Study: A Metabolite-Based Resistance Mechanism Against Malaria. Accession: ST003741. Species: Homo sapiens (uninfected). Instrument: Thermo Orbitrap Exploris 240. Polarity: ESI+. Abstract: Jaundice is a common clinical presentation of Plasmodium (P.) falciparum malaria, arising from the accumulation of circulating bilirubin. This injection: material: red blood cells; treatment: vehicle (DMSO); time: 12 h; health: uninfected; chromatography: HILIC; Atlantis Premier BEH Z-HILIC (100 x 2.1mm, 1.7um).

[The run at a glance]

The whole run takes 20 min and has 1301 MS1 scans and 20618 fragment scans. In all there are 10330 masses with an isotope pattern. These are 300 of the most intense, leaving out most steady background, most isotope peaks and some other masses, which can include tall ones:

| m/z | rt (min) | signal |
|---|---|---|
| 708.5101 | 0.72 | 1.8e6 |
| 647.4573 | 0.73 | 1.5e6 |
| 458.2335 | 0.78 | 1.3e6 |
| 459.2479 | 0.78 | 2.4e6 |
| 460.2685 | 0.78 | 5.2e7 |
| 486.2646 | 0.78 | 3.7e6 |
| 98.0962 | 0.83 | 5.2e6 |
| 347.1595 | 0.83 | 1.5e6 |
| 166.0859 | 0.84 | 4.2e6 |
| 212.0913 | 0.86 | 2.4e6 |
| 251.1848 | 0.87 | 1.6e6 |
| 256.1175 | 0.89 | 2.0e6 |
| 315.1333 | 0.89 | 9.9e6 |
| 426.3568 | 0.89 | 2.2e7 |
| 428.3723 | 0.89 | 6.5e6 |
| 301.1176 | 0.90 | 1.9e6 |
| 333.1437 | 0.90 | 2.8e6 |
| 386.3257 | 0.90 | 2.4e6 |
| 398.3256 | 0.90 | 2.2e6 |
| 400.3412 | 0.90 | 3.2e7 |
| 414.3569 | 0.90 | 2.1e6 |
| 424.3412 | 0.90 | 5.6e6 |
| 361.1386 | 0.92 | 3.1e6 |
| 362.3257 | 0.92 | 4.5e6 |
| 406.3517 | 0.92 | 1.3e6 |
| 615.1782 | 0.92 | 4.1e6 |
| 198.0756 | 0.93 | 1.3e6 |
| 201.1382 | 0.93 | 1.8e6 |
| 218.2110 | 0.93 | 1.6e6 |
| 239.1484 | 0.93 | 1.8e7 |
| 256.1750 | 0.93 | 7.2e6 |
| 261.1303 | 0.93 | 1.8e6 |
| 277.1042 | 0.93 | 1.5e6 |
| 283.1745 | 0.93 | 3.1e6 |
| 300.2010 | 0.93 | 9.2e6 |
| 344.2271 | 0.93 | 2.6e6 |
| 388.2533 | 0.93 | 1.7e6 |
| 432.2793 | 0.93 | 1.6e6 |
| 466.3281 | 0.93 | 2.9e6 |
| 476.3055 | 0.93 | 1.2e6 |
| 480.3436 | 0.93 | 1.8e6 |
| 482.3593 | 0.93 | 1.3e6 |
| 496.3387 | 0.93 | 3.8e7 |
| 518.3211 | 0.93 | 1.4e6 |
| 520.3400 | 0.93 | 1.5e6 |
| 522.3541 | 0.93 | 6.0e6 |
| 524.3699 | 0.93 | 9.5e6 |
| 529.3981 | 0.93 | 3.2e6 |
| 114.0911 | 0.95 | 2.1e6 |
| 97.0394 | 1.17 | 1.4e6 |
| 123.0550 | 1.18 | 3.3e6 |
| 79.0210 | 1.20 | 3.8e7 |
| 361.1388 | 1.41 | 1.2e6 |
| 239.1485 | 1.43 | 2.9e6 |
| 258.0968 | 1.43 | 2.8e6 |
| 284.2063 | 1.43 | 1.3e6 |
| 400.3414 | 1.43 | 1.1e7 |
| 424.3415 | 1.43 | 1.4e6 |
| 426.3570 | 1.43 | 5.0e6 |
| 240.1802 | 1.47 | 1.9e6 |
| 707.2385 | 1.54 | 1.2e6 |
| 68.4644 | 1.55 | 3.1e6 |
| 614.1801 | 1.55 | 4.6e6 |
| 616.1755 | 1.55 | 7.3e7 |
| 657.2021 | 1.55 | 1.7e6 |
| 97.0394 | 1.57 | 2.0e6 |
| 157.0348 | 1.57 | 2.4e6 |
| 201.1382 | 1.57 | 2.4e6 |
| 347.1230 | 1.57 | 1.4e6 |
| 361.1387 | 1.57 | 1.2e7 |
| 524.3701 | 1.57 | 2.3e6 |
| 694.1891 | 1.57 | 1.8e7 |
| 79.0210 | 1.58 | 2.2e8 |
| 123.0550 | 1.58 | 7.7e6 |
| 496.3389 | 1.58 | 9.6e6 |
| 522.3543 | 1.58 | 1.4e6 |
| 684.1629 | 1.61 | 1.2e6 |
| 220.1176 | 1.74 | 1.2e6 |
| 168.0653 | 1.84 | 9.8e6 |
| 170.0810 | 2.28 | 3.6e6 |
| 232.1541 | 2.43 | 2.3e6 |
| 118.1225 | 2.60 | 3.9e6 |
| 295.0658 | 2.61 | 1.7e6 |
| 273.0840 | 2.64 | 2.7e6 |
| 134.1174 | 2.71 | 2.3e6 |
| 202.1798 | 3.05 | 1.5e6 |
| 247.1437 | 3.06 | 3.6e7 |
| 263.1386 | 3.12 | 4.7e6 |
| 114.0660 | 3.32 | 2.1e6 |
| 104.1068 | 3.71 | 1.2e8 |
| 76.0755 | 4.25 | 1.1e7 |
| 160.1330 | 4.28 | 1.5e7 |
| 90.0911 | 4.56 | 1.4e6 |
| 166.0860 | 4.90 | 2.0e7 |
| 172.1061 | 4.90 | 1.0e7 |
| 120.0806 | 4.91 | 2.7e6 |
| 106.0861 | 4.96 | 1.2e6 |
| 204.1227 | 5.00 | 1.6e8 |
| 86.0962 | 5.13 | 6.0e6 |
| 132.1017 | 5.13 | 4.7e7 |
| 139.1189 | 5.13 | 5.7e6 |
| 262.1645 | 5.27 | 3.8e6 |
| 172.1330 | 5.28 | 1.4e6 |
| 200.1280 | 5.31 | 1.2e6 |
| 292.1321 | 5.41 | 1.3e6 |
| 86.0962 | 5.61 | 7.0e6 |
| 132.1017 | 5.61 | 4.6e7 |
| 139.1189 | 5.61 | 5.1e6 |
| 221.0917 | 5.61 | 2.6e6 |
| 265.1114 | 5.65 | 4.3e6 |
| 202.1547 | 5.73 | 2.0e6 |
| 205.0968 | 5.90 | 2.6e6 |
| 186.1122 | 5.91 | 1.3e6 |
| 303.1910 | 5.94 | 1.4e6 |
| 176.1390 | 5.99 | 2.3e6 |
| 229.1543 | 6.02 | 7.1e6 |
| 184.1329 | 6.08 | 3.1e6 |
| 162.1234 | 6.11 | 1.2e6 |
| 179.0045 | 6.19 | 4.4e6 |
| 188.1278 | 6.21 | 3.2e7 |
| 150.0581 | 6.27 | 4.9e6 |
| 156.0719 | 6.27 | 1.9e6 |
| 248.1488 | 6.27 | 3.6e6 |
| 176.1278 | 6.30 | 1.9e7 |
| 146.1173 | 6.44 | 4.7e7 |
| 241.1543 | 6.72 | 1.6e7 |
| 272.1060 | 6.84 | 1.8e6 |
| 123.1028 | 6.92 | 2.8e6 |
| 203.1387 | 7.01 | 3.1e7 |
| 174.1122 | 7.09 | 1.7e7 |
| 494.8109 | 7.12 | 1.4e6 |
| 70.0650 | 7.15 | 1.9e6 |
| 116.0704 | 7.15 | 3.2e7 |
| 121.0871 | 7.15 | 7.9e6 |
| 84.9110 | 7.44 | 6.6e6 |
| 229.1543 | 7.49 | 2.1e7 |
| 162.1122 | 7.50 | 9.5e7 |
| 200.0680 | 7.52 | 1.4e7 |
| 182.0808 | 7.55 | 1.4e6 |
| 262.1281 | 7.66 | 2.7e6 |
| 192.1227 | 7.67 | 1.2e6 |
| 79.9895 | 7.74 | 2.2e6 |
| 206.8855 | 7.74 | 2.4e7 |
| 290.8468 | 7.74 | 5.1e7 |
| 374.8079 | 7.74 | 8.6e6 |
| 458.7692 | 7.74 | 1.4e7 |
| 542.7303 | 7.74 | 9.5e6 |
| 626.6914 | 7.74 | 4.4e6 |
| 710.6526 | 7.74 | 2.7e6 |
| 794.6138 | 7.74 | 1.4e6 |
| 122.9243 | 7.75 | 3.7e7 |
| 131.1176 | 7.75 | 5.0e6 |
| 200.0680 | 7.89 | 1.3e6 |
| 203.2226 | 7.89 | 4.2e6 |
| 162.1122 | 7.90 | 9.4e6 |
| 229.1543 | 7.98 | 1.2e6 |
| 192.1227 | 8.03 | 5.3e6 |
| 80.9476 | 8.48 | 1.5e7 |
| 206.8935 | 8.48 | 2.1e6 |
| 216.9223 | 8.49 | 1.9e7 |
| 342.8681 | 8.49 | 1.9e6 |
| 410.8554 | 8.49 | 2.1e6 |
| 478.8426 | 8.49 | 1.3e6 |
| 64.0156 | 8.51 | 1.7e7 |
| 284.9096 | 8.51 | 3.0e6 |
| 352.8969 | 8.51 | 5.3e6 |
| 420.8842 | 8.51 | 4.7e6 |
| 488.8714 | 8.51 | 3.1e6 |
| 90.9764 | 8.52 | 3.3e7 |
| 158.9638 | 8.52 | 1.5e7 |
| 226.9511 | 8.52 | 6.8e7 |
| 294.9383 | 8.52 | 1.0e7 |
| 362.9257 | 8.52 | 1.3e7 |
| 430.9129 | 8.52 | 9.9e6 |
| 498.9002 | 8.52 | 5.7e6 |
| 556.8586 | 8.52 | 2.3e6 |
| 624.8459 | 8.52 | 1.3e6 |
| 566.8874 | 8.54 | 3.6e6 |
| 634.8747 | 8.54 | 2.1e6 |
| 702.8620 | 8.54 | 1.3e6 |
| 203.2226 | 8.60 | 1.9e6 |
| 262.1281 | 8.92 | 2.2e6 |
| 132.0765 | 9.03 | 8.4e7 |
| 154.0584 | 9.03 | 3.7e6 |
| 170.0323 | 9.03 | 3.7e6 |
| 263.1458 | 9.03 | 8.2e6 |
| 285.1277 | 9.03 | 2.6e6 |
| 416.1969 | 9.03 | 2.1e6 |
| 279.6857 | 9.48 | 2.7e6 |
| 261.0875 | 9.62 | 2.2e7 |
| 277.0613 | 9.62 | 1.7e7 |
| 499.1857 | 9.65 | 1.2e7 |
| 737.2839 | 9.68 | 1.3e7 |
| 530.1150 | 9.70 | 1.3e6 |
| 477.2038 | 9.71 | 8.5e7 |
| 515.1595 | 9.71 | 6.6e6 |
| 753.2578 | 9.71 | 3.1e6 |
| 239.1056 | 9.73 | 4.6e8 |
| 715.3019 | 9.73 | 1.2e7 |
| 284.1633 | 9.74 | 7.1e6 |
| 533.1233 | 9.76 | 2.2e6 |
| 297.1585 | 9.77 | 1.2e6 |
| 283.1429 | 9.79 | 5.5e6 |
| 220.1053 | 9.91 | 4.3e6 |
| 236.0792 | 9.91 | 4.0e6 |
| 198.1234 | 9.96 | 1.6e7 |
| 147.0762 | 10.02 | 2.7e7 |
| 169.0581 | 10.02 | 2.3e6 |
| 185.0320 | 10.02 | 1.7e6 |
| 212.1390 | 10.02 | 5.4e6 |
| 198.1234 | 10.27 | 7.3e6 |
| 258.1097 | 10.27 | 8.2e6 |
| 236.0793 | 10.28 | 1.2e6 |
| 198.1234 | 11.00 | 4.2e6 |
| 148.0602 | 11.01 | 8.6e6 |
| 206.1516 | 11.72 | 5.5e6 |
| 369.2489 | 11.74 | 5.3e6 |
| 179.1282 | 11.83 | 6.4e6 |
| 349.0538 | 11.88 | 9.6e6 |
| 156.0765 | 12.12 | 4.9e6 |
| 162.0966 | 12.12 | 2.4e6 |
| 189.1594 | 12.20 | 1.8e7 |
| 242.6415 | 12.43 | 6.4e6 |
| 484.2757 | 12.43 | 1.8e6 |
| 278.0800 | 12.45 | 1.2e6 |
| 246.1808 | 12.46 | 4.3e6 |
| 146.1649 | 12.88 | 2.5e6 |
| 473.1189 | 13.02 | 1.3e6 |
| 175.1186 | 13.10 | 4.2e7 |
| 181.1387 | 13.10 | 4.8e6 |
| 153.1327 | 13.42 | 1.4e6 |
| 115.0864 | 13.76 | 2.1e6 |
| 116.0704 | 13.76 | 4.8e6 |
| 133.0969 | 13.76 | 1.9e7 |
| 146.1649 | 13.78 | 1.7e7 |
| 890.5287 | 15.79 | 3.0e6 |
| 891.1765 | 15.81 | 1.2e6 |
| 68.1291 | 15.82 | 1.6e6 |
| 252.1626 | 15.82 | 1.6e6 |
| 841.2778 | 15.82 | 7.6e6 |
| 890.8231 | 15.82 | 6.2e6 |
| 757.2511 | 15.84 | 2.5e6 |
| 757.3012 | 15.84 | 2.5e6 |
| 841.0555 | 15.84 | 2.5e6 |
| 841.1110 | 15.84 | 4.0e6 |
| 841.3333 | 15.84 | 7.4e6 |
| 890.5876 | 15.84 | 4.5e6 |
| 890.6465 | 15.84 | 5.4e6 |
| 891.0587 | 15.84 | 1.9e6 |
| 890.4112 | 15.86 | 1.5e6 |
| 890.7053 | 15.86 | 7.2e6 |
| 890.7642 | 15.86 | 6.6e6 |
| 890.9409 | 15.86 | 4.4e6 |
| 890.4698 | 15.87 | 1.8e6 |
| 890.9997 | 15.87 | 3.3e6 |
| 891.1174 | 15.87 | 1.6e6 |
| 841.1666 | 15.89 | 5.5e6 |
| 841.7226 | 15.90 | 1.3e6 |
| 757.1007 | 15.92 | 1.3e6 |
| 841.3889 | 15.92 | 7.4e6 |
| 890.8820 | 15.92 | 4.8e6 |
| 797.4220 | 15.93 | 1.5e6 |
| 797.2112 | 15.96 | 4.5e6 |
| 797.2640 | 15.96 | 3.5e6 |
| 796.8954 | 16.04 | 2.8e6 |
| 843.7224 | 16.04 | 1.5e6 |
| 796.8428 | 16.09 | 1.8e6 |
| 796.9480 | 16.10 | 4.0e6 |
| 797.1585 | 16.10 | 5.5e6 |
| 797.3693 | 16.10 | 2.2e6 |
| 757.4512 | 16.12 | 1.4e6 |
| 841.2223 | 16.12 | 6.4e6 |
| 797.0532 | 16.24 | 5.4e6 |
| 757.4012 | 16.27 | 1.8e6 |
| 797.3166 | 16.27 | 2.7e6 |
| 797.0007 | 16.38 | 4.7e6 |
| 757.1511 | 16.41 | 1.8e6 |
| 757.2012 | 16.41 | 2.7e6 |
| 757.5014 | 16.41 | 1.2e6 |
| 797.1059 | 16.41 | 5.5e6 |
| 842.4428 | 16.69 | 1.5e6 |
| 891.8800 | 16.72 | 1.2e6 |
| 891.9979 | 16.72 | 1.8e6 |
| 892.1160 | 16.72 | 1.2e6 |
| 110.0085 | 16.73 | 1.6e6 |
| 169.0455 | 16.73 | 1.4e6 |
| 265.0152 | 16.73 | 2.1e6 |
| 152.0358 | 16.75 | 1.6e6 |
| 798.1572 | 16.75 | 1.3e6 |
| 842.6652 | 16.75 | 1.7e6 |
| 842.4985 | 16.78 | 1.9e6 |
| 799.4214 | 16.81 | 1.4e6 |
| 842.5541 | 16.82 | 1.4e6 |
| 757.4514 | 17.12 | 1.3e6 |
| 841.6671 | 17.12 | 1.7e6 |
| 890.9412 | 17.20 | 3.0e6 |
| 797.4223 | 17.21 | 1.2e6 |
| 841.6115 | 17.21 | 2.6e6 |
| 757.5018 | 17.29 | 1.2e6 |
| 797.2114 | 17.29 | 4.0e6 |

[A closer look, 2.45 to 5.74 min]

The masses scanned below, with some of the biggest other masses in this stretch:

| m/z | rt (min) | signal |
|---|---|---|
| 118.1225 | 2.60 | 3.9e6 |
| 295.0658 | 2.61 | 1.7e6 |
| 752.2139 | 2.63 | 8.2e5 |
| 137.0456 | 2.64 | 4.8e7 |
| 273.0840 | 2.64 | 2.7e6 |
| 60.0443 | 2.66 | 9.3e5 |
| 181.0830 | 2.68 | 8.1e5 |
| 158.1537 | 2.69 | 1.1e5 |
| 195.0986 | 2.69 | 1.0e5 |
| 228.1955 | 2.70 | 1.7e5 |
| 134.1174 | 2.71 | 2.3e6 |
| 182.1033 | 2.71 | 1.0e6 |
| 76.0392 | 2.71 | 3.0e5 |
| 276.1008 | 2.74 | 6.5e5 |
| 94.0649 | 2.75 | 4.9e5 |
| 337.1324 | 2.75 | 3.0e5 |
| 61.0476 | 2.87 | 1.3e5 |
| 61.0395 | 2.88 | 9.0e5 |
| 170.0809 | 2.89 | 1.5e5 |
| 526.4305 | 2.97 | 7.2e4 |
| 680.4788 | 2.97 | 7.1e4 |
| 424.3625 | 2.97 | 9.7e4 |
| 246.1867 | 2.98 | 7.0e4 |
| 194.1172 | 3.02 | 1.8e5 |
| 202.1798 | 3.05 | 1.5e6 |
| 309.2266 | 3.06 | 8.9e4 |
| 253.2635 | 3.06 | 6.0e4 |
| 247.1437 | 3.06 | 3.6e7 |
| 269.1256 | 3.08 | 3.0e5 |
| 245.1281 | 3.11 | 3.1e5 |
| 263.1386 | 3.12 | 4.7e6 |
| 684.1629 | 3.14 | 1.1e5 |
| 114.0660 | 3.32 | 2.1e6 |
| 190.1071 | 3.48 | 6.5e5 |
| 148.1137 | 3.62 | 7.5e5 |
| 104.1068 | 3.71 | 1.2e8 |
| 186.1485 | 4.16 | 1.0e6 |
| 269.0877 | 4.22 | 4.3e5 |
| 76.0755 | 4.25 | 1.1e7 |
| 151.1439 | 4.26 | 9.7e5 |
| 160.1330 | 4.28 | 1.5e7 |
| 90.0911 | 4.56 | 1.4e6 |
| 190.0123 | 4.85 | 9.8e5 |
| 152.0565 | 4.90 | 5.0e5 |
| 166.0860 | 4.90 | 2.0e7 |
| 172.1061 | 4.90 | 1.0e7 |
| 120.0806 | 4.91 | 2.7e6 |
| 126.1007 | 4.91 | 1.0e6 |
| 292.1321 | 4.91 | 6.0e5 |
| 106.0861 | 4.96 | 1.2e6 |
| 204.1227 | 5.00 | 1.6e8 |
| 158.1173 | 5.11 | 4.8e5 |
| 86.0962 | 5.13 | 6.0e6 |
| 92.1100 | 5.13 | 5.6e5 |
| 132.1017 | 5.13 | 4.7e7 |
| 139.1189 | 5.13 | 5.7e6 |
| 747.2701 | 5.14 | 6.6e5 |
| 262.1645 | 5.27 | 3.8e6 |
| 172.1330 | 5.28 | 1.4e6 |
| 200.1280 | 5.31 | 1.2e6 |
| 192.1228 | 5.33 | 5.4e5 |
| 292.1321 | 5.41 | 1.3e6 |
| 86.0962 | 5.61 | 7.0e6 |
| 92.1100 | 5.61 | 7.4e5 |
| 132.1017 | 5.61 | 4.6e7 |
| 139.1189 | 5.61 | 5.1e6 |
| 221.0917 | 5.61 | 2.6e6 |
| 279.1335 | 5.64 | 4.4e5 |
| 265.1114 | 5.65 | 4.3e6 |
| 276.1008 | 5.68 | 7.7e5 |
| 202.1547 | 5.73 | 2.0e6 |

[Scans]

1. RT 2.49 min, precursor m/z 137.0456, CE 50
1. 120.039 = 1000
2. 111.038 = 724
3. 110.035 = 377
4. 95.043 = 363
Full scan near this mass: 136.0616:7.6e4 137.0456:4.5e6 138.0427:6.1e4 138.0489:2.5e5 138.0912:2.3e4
Likely formula C5H4N4O ([M+H]+, ion C5H5N4O+). Much of the strong signal is not assigned to this ion.

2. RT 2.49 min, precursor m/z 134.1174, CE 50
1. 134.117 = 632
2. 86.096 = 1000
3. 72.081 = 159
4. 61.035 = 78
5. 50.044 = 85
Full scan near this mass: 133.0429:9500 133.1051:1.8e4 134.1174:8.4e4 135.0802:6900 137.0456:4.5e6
Likely formula C6H15NO2 ([M+H]+, ion C6H16NO2+).
Peak formulas, by exact mass:
- 134.117 precursor
- 86.096 C5H12N+ (CH4O2 lost)
- 72.081 C4H10N+ (C2H6O2 lost)

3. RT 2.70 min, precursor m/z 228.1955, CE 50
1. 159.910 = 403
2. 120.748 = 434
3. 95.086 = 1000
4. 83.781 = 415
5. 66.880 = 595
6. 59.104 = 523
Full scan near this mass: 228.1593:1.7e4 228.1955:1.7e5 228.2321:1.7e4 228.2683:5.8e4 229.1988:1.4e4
Composition C13H26NO2+; not identified further. A better scan would help confirm this.

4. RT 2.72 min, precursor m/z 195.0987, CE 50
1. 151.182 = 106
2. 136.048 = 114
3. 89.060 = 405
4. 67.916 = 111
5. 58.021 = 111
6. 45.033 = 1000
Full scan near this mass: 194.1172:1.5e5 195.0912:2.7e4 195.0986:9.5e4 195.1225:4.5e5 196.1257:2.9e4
Ranked ion formulas (unconfirmed): C9H16NaO3+ 0.09. Fragments with one fitting formula: 89.060 C4H9O2+, 45.033 C2H5O+. Possible markers: 89.060 (polyethylene glycol unit). The spectrum may be mixed.

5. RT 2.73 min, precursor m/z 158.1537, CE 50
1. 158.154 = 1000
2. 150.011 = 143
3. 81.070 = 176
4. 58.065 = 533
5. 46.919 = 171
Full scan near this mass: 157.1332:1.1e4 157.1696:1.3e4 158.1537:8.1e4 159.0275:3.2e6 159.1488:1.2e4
Likely formula C9H19NO ([M+H]+, ion C9H20NO+).
Peak formulas, by exact mass:
- 158.154 precursor
- 81.070 C6H9+
- 58.065 C3H8N+
Structure candidates for C9H19NO [M+H]+, most likely first:
- 2,2,6,6-Tetramethyl-4-piperidinol, CC1(C)CC(O)CC(C)(C)N1 (0.40)
- none of these (0.60)

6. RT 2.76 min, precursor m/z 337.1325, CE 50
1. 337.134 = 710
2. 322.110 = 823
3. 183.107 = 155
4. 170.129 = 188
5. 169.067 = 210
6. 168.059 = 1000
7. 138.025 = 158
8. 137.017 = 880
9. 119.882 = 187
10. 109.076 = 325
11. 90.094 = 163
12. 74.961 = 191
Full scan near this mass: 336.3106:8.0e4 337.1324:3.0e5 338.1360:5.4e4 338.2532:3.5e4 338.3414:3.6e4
Tentative composition C15H21N4O3S+.
Peak formulas, by exact mass:
- 337.134 precursor
- 322.110 C14H18N4O3S+•
- 170.129 C8H16N3O+
- 168.059 C7H10N3S+
- 138.025 C6H6N2S+•
- 137.017 C6H5N2S+
- 109.076 C6H9N2+

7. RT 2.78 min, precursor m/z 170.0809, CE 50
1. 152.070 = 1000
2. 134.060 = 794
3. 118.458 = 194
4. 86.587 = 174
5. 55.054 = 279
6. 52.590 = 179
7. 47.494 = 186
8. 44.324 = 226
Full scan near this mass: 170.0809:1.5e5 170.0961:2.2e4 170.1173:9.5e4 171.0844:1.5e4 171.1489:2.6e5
Likely formula C8H11NO3 ([M+H]+, ion C8H12NO3+).
Peak formulas, by exact mass:
- 152.070 C8H10NO2+ (H2O lost)
- 134.060 C8H8NO+ (2 H2O lost)
- 55.054 C4H7+
Structure candidates for C8H11NO3 [M+H]+, most likely first:
- pyridoxine, Cc1ncc(CO)c(CO)c1O (0.43)
- 4-[(2R)-3,6-dihydro-2H-pyran-2-yl]-1,3-oxazolidin-2-one, O=C1NC(C2CC=CCO2)CO1 (0.04)
- none of these (0.53)

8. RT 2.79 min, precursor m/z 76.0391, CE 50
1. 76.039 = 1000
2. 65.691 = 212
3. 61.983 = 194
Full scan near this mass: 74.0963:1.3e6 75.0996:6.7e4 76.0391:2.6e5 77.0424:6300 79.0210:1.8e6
Tentative composition C2H6NO2+. A better scan would help confirm this.

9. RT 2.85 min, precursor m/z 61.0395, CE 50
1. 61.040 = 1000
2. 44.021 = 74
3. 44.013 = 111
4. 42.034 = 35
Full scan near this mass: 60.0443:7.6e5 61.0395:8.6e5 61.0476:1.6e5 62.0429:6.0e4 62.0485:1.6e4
Likely Urea, NC(N)=O (CH4N2O, [M+H]+).
Peak formulas, by exact mass:
- 61.040 precursor
- 44.013 CH2NO+ (NH3 lost)
Structure candidates for CH4N2O [M+H]+, most likely first:
- Urea, NC(N)=O (0.79)
- none of these (0.21)

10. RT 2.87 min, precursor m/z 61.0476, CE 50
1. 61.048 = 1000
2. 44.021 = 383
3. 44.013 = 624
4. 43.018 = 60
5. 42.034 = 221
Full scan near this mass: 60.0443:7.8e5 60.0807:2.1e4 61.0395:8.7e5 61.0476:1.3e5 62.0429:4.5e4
Likely Acetamide, CC(N)=O (C2H5NO, [M+H]+). What was isolated is the M+1 isotope of that ion. The spectrum may be mixed.

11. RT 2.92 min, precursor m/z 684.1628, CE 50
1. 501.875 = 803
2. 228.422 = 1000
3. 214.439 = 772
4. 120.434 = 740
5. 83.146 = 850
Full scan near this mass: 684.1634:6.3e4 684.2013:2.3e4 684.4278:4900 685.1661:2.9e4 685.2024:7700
Reads as siloxane background ion. A better scan would help confirm this.

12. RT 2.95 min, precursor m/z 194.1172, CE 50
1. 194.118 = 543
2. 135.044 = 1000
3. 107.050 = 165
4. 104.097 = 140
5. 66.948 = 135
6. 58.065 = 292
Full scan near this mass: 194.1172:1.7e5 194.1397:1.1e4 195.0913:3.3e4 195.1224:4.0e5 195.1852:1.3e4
Neutral losses: C3H9N to 135.044. Fragments with one fitting formula: 58.065 C3H8N+.

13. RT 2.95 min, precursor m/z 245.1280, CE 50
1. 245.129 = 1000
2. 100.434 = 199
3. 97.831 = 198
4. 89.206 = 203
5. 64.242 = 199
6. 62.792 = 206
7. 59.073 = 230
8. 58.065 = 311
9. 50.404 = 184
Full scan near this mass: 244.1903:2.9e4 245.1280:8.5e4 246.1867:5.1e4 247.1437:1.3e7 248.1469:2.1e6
Composition C14H17N2O2+; not identified further.

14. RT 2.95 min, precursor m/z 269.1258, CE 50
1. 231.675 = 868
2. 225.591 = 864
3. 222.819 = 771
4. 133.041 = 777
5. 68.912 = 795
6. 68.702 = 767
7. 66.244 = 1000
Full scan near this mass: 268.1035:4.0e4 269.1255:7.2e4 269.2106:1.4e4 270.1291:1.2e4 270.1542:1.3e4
Composition C14H18N2NaO2+; not identified further. A better scan would help confirm this. Much of the strong signal is not assigned to this ion.

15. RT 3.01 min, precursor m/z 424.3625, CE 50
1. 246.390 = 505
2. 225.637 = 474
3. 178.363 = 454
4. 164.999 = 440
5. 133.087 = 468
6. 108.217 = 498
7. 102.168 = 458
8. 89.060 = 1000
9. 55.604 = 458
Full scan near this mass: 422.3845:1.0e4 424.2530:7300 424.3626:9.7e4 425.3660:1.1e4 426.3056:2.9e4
[M+NH4]+ of C22H46O6; probably Laureth-5, CCCCCCCCCCCCOCCOCCOCCOCCOCCO or a near isomer. Much of the strong signal is not assigned to this ion.

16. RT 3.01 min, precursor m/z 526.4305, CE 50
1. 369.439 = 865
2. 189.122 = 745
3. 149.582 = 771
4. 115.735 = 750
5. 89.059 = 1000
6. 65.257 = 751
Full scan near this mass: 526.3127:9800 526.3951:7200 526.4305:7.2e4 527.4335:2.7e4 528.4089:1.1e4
Tentative composition C27H60NO8+. A better scan would help confirm this. Much of the strong signal is not assigned to this ion.

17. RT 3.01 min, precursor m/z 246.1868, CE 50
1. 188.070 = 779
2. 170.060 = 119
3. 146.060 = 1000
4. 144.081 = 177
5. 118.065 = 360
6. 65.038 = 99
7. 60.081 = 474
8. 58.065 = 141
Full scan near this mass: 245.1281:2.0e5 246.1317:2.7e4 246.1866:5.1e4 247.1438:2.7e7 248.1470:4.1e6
Fragments with one fitting formula: 144.081 C10H10N+, 118.065 C8H8N+, 60.081 C3H10N+, 58.065 C3H8N+.

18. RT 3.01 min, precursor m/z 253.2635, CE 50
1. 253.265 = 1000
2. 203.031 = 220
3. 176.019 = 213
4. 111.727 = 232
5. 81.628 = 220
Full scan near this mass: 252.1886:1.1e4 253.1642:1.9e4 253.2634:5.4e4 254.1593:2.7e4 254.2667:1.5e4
Tentative composition C16H33N2+. A better scan would help confirm this.

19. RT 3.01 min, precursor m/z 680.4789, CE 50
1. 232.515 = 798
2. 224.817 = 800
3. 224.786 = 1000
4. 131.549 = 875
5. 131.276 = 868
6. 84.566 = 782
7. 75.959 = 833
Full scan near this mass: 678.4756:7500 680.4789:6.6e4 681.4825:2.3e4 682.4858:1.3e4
Tentative composition C42H67NO4P+. This ion alone may not settle the call. Much of the strong signal is not assigned to this ion.

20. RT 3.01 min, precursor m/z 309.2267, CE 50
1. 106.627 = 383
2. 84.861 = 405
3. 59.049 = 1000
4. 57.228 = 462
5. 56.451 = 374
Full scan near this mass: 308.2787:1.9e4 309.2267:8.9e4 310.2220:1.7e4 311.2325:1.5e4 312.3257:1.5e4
Composition C15H33O6+; not identified further. A better scan would help confirm this. Much of the strong signal is not assigned to this ion.

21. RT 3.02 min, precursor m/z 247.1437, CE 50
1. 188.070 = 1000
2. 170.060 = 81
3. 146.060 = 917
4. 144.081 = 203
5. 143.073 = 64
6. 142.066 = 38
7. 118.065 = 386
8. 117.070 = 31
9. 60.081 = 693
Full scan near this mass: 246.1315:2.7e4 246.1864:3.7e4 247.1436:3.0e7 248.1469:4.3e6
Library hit: Hypaphorine; C14H18N2O2; [M+H]+; C[N+](C)(C)C(Cc1c[nH]c2ccccc12)C(=O)[O-].
Peak formulas, by exact mass:
- 188.070 C11H10NO2+ (C3H9N lost)
- 170.060 C11H8NO+
- 146.060 C9H8NO+
- 144.081 C10H10N+
- 142.066 C10H8N+
- 118.065 C8H8N+ (piece *c1c[nH]c2ccccc12)
- 117.070 C9H9+
- 60.081 C3H10N+ protonated trimethylamine

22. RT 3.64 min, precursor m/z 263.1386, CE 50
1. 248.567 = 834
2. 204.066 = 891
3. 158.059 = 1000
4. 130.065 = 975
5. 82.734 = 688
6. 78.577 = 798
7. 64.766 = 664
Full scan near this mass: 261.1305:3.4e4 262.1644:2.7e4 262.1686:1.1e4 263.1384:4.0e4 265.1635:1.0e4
Composition C14H19N2O3+; not identified further. Much of the strong signal is not assigned to this ion.

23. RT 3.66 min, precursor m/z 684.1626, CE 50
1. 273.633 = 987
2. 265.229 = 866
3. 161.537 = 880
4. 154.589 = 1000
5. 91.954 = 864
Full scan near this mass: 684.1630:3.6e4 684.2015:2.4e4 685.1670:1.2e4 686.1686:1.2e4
Reads as siloxane background ion. A better scan would help confirm this.

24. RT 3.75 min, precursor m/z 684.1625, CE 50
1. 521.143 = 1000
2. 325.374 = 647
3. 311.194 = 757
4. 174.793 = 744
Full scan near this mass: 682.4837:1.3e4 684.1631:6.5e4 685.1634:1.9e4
Reads as siloxane background ion. A better scan would help confirm this.

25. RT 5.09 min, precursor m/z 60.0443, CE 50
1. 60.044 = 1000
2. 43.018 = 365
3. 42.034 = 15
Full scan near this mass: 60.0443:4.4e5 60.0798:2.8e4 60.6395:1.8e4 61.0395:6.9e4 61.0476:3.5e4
Composition C2H6NO+; not identified further.
Peak formulas, by exact mass:
- 60.044 precursor
- 43.018 C2H3O+ (NH3 lost)
- 42.034 C2H4N+ (H2O lost)

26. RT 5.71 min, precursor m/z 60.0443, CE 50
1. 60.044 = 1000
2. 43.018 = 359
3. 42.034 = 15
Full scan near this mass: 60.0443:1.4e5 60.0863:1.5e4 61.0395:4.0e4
Composition C2H6NO+; not identified further.
Peak formulas, by exact mass:
- 60.044 precursor
- 43.018 C2H3O+ (NH3 lost)
- 42.034 C2H4N+ (H2O lost)

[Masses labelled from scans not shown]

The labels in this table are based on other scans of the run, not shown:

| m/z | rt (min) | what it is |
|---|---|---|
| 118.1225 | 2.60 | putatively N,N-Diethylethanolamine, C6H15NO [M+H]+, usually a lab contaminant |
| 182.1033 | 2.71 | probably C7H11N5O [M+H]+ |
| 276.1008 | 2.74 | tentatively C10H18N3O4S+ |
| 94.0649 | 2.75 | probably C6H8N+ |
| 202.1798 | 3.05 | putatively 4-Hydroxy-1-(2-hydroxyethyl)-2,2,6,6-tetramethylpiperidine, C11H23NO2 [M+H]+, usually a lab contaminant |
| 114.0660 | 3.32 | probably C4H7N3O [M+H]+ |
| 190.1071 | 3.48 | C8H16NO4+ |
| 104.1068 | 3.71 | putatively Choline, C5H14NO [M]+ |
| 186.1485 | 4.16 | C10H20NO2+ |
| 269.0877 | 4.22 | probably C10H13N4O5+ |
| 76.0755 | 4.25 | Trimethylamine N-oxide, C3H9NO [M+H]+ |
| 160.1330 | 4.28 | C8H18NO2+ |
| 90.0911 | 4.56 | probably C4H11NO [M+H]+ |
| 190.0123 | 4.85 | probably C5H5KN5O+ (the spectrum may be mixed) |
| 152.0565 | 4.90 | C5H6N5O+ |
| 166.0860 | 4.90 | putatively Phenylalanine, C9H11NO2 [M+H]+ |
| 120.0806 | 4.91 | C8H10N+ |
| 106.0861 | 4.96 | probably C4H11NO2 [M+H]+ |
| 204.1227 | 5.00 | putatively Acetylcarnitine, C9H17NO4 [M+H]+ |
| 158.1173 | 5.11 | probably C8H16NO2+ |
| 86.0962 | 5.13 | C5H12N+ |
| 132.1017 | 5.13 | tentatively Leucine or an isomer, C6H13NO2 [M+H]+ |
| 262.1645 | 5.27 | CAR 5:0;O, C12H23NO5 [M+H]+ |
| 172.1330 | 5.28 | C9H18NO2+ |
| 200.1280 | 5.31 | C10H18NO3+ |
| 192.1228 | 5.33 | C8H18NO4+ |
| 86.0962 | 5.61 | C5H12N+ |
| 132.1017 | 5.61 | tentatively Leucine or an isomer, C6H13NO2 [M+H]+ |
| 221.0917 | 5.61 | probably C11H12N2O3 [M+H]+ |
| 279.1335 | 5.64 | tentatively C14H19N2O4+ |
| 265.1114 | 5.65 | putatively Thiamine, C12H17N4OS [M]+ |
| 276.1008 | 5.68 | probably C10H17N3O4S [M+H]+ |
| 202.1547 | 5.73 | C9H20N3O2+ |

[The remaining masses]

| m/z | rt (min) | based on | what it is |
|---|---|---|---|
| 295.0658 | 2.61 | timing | probably [2M+Na]+ of the molecule that gives 137.0456 (C5H4N4O) |
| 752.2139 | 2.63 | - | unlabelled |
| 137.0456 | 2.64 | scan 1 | probably C5H4N4O [M+H]+ (the spectrum may be mixed) |
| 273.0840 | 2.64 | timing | probably [2M+H]+ of the molecule that gives 137.0456 (C5H4N4O) |
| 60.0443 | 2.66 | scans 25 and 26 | C2H6NO+ |
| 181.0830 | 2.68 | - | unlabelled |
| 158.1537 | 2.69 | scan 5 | probably C9H19NO [M+H]+ |
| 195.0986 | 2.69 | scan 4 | unlabelled |
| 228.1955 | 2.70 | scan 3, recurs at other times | probably C13H26NO2+ (perhaps background, or a peak's tail) |
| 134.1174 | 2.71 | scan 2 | probably C6H15NO2 [M+H]+ |
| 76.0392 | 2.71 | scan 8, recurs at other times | tentatively C2H6NO2+ (perhaps background, or a peak's tail) |
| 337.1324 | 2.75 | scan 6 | tentatively C15H21N4O3S+ |
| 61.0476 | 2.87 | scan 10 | perhaps an isotope peak of C2H6NO+ |
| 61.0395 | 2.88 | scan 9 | likely Urea, CH4N2O [M+H]+ |
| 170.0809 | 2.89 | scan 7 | probably C8H11NO3 [M+H]+ |
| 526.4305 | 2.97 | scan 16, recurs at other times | tentatively C27H60NO8+ (the spectrum may be mixed) (perhaps background, or a peak's tail) |
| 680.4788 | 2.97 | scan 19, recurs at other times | tentatively C42H67NO4P+ (the spectrum may be mixed) (perhaps background, or a peak's tail) |
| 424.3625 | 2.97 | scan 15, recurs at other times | likely Laureth-5 or an isomer, C22H46O6 [M+NH4]+ (the spectrum may be mixed), usually a lab contaminant (perhaps background, or a peak's tail) |
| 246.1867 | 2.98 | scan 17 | unlabelled |
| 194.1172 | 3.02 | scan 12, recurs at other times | unlabelled (perhaps background, or a peak's tail) |
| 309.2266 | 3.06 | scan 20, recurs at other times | probably C15H33O6+ (the spectrum may be mixed) (perhaps background, or a peak's tail) |
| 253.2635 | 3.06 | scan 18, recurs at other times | tentatively C16H33N2+ (perhaps background, or a peak's tail) |
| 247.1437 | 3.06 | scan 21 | putatively Hypaphorine, C14H18N2O2 [M+H]+ |
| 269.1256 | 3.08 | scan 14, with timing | probably [M+Na]+ of the molecule that gives 247.1437 (putatively Hypaphorine) |
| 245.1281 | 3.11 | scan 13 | probably C14H17N2O2+ |
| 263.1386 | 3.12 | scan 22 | probably C14H19N2O3+ (the spectrum may be mixed) |
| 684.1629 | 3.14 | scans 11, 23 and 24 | probably a siloxane background ion |
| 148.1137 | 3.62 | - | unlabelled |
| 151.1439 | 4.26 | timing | probably [2M+H]+ of the molecule that gives 76.0755 (Trimethylamine N-oxide) |
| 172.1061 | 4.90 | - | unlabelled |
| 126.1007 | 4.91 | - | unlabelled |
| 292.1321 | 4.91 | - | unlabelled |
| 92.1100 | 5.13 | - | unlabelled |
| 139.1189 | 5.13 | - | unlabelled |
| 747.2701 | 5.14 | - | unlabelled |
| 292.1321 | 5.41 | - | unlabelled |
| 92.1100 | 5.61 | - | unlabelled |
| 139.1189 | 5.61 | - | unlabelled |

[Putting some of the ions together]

- At 2.64 min, 3 masses probably come from one molecule, C5H4N4O: 137.0456 [M+H]+, 273.0840 [2M+H]+ and 295.0658 [2M+Na]+.
- At 3.06 min, 2 masses probably come from one molecule, putatively Hypaphorine (C14H18N2O2): 247.1437 [M+H]+ and 269.1256 [M+Na]+.
- At 4.25 min, 2 masses probably come from one molecule, Trimethylamine N-oxide (C3H9NO): 76.0755 [M+H]+ and 151.1439 [2M+H]+.